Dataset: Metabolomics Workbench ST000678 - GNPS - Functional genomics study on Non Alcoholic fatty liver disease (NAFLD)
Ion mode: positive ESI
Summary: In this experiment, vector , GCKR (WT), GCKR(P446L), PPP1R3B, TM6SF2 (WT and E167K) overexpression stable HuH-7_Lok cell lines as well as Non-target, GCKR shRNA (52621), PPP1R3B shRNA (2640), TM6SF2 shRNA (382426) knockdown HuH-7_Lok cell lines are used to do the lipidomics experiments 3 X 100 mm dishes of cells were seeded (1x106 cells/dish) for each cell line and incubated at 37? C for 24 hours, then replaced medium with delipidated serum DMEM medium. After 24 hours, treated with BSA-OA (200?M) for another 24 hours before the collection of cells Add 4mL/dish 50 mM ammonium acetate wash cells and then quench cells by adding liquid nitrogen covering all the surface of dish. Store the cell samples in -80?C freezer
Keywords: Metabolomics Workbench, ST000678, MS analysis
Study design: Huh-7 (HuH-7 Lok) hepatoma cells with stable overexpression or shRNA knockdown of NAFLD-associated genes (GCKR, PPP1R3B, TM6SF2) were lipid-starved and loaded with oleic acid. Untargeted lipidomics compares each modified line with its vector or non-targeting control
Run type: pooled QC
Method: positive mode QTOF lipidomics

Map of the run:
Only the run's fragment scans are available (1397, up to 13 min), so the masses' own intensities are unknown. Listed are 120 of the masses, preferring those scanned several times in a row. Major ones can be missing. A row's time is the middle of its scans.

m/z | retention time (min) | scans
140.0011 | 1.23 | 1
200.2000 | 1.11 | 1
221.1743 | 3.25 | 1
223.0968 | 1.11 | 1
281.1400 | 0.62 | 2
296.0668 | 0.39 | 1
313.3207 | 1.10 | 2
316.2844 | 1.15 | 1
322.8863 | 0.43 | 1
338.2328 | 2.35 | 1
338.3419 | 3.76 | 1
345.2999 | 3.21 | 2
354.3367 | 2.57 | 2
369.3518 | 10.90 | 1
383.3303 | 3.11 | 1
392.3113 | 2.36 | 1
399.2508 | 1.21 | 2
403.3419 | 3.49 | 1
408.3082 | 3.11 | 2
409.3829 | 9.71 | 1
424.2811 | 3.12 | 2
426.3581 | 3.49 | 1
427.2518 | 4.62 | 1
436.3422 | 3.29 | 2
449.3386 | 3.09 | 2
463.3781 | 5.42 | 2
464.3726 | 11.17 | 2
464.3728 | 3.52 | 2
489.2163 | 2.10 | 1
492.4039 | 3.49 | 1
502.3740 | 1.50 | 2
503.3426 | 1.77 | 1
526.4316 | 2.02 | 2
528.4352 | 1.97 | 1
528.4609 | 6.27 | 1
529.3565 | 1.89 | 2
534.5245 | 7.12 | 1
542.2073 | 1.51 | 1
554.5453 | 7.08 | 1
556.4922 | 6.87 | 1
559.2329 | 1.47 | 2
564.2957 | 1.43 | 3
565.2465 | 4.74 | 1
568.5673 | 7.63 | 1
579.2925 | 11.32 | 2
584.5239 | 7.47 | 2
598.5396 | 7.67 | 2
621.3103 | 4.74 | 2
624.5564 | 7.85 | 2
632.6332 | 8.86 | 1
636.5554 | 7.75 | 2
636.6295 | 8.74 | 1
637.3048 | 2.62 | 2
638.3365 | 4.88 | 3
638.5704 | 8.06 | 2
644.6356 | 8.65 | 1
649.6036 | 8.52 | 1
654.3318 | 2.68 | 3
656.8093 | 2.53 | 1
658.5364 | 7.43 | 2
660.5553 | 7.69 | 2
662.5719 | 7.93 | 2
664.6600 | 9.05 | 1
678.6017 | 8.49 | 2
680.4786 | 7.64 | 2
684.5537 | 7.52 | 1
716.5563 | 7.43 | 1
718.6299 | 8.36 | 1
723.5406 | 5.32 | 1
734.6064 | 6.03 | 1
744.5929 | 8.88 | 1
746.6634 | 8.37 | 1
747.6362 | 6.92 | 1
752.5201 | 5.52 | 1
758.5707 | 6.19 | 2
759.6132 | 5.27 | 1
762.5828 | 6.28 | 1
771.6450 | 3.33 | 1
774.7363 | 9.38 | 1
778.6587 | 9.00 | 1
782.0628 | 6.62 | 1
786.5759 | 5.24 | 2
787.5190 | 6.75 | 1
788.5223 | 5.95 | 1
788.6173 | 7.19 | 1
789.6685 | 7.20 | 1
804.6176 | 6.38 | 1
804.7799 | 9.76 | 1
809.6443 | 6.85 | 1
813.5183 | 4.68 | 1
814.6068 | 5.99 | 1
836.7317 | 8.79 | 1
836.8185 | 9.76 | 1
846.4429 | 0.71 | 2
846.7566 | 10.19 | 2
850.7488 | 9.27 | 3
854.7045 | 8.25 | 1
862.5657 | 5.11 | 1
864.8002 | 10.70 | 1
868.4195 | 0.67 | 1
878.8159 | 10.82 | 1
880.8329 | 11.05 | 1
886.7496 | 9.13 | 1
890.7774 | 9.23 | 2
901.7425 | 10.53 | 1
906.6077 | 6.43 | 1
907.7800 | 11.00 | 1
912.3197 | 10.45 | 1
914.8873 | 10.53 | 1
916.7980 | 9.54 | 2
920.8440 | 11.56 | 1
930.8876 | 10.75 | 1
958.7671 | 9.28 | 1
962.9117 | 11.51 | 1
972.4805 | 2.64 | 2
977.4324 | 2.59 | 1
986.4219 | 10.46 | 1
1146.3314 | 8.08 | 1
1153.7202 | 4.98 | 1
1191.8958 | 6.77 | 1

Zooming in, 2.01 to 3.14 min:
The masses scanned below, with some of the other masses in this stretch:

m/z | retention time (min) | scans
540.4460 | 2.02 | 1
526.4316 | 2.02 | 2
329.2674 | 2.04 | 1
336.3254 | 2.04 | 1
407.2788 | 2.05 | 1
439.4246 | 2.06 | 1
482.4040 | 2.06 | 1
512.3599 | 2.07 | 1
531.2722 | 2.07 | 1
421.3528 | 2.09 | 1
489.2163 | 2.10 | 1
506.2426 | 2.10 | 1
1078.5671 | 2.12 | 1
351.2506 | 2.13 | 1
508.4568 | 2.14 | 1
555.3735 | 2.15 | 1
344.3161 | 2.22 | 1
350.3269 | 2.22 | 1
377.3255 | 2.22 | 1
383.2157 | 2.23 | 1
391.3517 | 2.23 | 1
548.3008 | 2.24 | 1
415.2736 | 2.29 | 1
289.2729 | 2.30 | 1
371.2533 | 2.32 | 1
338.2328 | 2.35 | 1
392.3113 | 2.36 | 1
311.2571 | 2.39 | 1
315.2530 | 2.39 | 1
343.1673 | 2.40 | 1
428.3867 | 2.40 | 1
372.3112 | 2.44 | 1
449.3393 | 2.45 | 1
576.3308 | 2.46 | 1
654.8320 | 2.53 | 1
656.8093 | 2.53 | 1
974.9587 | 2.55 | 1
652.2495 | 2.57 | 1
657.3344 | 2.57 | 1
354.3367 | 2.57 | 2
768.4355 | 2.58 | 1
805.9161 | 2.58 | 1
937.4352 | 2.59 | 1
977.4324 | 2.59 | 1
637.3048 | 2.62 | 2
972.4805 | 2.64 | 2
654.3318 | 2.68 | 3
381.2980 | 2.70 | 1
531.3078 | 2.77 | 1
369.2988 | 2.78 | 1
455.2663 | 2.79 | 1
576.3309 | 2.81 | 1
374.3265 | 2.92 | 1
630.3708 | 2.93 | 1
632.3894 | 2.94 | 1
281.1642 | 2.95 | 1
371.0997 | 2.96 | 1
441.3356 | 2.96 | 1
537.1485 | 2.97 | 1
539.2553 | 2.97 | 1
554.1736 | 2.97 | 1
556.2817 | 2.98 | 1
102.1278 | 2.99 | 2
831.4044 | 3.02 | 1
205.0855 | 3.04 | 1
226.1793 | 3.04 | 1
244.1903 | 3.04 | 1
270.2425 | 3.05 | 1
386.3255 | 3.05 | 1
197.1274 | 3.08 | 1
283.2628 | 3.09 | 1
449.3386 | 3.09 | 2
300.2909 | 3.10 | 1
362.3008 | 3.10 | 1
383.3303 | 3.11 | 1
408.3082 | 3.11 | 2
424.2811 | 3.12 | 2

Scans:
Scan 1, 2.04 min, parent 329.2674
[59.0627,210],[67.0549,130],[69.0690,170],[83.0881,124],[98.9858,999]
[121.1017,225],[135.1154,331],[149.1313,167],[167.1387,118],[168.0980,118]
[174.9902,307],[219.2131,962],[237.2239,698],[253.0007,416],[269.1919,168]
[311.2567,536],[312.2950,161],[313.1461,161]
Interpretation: The ion is C19H37O4+. This scan alone may not settle the call.

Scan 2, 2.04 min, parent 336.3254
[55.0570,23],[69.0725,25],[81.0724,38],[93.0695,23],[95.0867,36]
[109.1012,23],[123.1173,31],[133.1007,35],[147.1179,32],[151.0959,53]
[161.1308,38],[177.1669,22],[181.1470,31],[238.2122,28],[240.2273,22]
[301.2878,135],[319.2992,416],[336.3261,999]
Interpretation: Ion formula probably C22H42NO+.
Peak formulas, by exact mass: 93.0695 C7H9+; 109.1012 C8H13+; 123.1173 C9H15+; 133.1007 C10H13+; 301.2878 C22H37+; 319.2992 C22H39O+; 336.3261 C22H42NO+ (precursor)

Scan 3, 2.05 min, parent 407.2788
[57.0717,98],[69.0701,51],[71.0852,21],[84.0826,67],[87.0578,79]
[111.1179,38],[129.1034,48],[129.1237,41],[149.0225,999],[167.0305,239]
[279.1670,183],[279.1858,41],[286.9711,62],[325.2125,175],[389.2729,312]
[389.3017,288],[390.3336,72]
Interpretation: Ion formula probably C24H39O5+. This ion alone may not settle the call.

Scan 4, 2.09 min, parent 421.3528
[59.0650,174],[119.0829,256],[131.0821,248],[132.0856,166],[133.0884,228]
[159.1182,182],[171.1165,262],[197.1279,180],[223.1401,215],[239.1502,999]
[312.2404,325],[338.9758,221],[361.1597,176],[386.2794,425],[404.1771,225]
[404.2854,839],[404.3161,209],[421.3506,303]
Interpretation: The ion is C23H49O6+. This ion alone may not settle the call.

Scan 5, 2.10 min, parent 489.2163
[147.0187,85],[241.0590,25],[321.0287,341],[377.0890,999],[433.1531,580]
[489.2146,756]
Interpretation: Ion formula probably C23H39O7P2+. This ion alone may not settle the call.
Peak formulas, by exact mass: 321.0287 C11H15O7P2+; 377.0890 C15H23O7P2+; 433.1531 C19H31O7P2+; 489.2146 C23H39O7P2+ (precursor)

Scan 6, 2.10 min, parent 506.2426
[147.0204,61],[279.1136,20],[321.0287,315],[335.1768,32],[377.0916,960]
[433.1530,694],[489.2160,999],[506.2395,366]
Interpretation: Likely formula C23H38O7P2 ([M+NH4]+, ion C23H42NO7P2+).
Peak formulas, by exact mass: 147.0204 C5H8O3P+; 321.0287 C11H15O7P2+; 377.0916 C15H23O7P2+; 433.1530 C19H31O7P2+; 489.2160 C23H39O7P2+; 506.2395 C23H42NO7P2+ (precursor)
Chance of each structure for C23H38O7P2 [M+NH4]+: CC(C)(C)c1cc(C(C)(C)C)c(OP2OCC3(CO2)COP(=O)(O)OC3)c(C(C)(C)C)c1 (in silico), p=0.18; other, p=0.82

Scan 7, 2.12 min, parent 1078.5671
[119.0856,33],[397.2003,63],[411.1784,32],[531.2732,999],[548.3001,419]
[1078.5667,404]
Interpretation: Ion formula probably C66H80NO12+. This ion alone may not settle the call. Much of the strong signal is not assigned to this ion.

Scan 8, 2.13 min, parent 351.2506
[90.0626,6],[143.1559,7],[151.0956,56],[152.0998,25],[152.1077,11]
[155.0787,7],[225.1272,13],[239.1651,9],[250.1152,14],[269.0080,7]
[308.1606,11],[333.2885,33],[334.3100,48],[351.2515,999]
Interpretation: Ion formula probably C19H36NaO4+. This ion alone may not settle the call.

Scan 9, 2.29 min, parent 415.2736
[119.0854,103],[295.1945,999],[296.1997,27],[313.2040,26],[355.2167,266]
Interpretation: Tentative formulas, best first: C28H35N2O+, score 0.65; C20H39N4O3S+, score 0.13. If right, neutral C28H34N2O, [M+H]+. Under C28H35N2O+: fragments: 355.2167 C25H27N2+, 119.0854 C9H11+.

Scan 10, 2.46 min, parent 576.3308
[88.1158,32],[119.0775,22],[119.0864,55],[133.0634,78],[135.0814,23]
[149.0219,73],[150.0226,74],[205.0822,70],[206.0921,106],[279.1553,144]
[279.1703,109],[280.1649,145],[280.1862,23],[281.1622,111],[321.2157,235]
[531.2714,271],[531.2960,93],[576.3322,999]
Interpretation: Mass differences fit C2H7N to 531.2714. By mass alone: 119.0864 C9H11+.

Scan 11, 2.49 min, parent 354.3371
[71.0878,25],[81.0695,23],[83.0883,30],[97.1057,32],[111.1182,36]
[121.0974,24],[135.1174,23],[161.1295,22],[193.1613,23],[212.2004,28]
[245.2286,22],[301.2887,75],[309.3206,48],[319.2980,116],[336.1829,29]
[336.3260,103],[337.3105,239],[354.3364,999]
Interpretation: The ion is C22H44NO2+. This scan alone may not settle the call.
Peak formulas, by exact mass: 81.0695 C6H9+; 135.1174 C10H15+; 212.2004 C13H26NO+; 301.2887 C22H37+; 319.2980 C22H39O+; 336.3260 C22H42NO+; 337.3105 C22H41O2+; 354.3364 C22H44NO2+ (precursor)

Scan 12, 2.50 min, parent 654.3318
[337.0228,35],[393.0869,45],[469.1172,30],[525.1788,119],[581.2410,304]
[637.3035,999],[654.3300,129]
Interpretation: Tentatively CC(C)(C)c1ccc(OP2(=O)OCC3(CO2)COP(=O)(Oc2ccc(C(C)(C)C)cc2C(C)(C)C)OC3)c(C(C)(C)C)c1 (C33H50O8P2, [M+NH4]+).
Peak formulas, by exact mass: 393.0869 C15H23O8P2+; 525.1788 C25H35O8P2+; 581.2410 C29H43O8P2+; 637.3035 C33H51O8P2+; 654.3300 C33H54NO8P2+ (precursor)
Chance of each structure for C33H50O8P2 [M+NH4]+: CC(C)(C)c1ccc(OP2(=O)OCC3(CO2)COP(=O)(Oc2ccc(C(C)(C)C)cc2C(C)(C)C)OC3)c(C(C)(C)C)c1, p=0.63; other, p=0.37

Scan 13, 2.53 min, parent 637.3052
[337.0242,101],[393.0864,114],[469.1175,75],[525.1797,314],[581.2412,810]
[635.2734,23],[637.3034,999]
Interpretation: Comes out with scan 12, and the two masses fit one molecule, C33H50O8P2, as [M+NH4]+ there and [M+H]+ here. The ion is then C33H51O8P2+.
Peak formulas, by exact mass: 393.0864 C15H23O8P2+; 469.1175 C21H27O8P2+; 525.1797 C25H35O8P2+; 581.2412 C29H43O8P2+; 637.3034 C33H51O8P2+ (precursor)

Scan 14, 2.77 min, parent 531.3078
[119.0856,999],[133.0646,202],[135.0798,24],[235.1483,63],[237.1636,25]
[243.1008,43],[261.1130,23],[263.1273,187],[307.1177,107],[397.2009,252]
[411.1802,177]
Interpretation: By mass alone: 119.0856 C9H11+. Tentative formulas, best first: C29H43N2O7+, score 0.20.

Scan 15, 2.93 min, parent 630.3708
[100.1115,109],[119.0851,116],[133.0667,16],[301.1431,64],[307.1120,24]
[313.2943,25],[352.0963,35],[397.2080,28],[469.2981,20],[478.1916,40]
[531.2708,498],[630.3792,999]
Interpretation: By mass alone: 119.0851 C9H11+, 100.1115 C6H14N+.

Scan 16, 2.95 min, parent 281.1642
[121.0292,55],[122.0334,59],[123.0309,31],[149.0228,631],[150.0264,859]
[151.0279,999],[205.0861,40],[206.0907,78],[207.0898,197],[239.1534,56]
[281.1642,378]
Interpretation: Ion formula probably C16H23O4+. What was isolated is the M+2 isotope of that ion.

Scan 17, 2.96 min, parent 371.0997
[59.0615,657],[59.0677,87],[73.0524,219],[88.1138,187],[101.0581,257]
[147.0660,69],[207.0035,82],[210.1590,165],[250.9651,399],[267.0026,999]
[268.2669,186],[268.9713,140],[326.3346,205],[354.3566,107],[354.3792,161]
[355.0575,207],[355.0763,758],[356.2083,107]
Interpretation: Likely siloxane background ion.

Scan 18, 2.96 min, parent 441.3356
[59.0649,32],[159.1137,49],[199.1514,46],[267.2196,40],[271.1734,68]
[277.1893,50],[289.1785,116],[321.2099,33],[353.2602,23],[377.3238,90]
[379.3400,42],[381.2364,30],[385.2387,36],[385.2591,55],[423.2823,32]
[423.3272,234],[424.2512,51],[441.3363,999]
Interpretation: The ion is C29H45O3+.

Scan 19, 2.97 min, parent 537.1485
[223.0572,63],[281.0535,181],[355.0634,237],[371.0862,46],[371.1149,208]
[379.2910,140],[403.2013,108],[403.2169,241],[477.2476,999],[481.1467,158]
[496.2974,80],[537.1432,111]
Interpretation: Likely siloxane background ion. This scan alone may not settle the call.

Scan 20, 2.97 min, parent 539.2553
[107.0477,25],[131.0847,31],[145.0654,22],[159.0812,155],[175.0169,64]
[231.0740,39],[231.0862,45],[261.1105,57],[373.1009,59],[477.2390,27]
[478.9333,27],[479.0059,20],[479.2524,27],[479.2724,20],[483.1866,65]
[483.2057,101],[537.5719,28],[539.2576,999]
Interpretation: By mass alone: 131.0847 C10H11+.

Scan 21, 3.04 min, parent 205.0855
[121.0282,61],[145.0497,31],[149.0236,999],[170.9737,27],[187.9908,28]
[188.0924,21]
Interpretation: Likely Monobutyl phthalate, CCCCOC(=O)c1ccccc1C(=O)O or a close isomer (C12H14O4, [M+H-H2O]+). Class: Benzene and substituted derivatives.
Peak formulas, by exact mass: 121.0282 C7H5O2+; 149.0236 C8H5O3+
Chance of each structure for C12H14O4 [M+H-H2O]+: Monobutyl phthalate, CCCCOC(=O)c1ccccc1C(=O)O, p=0.38; other, p=0.62

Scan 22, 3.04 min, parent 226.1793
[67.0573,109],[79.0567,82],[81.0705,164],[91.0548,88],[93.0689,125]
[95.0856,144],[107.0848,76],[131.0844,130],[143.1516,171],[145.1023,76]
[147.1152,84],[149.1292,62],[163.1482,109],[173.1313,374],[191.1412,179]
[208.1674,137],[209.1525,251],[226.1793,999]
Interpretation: The ion is C13H24NO2+. This scan alone may not settle the call.

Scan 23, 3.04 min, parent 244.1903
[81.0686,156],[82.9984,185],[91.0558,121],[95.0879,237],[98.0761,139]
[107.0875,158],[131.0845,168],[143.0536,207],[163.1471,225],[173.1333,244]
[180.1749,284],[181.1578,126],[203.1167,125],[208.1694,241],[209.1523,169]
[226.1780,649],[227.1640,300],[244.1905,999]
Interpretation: Likely formula C13H25NO3 ([M+H]+, ion C13H26NO3+).

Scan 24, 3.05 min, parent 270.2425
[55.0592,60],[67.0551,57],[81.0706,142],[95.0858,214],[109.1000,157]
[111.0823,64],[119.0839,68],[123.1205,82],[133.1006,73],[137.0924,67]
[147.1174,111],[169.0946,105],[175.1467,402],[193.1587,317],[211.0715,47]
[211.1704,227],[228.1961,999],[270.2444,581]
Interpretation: Mass differences fit C3H6 to 228.1961. By mass alone: 95.0858 C7H11+, 81.0706 C6H9+, 67.0551 C5H7+.

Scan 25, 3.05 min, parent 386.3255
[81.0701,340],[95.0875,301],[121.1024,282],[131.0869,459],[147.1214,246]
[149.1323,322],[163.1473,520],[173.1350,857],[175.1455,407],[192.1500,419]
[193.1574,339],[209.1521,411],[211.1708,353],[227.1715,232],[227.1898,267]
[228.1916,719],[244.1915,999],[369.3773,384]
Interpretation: Ion formula probably C22H44NO4+. This scan alone may not settle the call.

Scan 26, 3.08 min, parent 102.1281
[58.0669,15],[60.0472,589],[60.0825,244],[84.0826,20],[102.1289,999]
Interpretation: Ion formula probably C6H16N+.

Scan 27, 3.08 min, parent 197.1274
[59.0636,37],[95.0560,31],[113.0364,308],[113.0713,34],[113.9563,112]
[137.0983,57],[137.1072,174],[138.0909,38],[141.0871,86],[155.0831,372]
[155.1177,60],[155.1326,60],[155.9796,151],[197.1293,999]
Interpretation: Ion formula probably C10H17N2O2+. This scan alone may not settle the call.

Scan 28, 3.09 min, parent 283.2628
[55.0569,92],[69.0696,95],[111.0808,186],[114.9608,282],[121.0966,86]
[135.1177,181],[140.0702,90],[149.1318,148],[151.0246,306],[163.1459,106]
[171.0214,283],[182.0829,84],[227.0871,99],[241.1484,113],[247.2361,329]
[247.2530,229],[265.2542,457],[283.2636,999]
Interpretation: The ion is C18H35O2+.

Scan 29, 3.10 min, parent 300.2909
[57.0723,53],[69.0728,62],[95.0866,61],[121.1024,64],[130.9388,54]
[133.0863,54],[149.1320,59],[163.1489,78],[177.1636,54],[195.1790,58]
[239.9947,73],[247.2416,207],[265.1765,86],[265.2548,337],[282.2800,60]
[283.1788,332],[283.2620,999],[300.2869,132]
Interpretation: Not annotated.

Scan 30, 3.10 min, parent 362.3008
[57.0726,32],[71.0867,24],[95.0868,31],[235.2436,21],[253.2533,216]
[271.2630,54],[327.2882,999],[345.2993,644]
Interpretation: Tentative formulas, best first: C18H40N3O4+, score 0.58. Under C18H40N3O4+: peaks explained: 271.2630 C17H35O2+, 253.2533 C17H33O+.

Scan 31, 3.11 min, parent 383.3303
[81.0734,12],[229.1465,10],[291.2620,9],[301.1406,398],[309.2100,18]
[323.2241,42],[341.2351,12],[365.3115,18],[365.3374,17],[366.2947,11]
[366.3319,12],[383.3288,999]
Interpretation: Ion formula probably C27H43O+. The call may need more than this one scan.

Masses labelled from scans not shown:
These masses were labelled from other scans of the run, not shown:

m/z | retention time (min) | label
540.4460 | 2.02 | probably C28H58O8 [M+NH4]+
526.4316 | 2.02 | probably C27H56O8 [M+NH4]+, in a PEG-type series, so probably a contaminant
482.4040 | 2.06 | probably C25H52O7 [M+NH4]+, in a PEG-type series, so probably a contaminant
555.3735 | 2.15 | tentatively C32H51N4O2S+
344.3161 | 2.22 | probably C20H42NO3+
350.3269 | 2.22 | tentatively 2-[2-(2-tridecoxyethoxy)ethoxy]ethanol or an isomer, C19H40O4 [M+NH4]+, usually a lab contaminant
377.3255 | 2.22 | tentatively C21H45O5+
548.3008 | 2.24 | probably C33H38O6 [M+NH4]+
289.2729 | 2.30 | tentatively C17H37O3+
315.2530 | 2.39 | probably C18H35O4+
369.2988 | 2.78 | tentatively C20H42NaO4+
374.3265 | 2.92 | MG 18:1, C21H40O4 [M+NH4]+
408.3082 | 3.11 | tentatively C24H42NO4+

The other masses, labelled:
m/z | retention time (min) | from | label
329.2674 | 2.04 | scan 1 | probably C19H37O4+
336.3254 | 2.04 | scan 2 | tentatively C22H42NO+
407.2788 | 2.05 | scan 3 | tentatively C24H39O5+
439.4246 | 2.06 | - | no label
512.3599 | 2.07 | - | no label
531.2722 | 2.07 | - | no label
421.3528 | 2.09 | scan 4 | probably C23H49O6+
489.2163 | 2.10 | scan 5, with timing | probably [M+H]+ of the molecule that gives 506.2426 (C23H38O7P2)
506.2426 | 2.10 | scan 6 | probably C23H38O7P2 [M+NH4]+
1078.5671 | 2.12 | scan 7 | tentatively C66H80NO12+ (the spectrum may be mixed)
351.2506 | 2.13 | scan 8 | tentatively C19H36NaO4+
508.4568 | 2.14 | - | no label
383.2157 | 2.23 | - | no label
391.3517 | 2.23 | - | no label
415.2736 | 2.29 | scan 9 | no label
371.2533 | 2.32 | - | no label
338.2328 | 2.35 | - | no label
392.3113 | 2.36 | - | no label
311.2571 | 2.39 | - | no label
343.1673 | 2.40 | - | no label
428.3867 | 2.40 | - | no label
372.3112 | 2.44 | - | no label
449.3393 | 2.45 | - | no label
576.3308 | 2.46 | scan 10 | no label
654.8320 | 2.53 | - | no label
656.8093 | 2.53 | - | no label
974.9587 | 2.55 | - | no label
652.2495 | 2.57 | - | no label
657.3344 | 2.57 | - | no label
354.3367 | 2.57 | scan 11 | probably C22H44NO2+
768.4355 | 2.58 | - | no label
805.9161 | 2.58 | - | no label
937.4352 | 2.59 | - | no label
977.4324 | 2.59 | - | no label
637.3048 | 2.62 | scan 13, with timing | probably [M+H]+ of the molecule that gives 654.3318 (C33H50O8P2), usually a lab contaminant
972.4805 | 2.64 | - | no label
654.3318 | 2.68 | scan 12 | tentatively CC(C)(C)c1ccc(OP2(=O)OCC3(CO2)COP(=O)(Oc2ccc(C(C)(C)C)cc2C(C)(C)C)OC3)c(C(C)(C)C)c1, C33H50O8P2 [M+NH4]+, usually a lab contaminant
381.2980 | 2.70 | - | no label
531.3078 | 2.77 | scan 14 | no label
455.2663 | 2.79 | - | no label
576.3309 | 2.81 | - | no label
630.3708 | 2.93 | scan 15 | no label
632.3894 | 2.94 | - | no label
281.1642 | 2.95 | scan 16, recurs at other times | perhaps an isotope peak of C16H23O4+ (perhaps background, or a peak's tail)
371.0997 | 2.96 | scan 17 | probably a siloxane background ion
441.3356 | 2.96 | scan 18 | probably C29H45O3+
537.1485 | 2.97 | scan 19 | probably a siloxane background ion
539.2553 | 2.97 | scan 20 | no label
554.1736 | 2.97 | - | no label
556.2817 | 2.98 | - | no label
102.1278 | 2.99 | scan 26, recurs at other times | tentatively C6H16N+ (perhaps background, or a peak's tail)
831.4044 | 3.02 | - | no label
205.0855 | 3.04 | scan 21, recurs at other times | likely Monobutyl phthalate or an isomer, C12H14O4 [M+H-H2O]+, usually a lab contaminant (perhaps background, or a peak's tail)
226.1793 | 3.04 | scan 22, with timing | probably [M+H-H2O]+ of the molecule that gives 244.1903 (C13H25NO3)
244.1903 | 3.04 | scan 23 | probably C13H25NO3 [M+H]+
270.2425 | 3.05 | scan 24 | no label
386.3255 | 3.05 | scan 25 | tentatively C22H44NO4+
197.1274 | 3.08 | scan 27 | tentatively C10H17N2O2+
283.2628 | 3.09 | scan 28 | probably C18H35O2+
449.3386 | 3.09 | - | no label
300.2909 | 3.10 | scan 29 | no label
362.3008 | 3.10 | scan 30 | no label
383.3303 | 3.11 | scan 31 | tentatively C27H43O+
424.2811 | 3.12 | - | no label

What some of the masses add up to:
- At 2.10 min, 2 masses probably come from one molecule, C23H38O7P2: 506.2426 [M+NH4]+ and 489.2163 [M+H]+.
- At 2.68 min, 2 masses probably come from one molecule, tentatively CC(C)(C)c1ccc(OP2(=O)OCC3(CO2)COP(=O)(Oc2ccc(C(C)(C)C)cc2C(C)(C)C)OC3)c(C(C)(C)C)c1 (C33H50O8P2), usually a lab contaminant: 654.3318 [M+NH4]+ and 637.3048 [M+H]+.
- At 3.04 min, 2 masses probably come from one molecule, C13H25NO3: 244.1903 [M+H]+ and 226.1793 [M+H-H2O]+.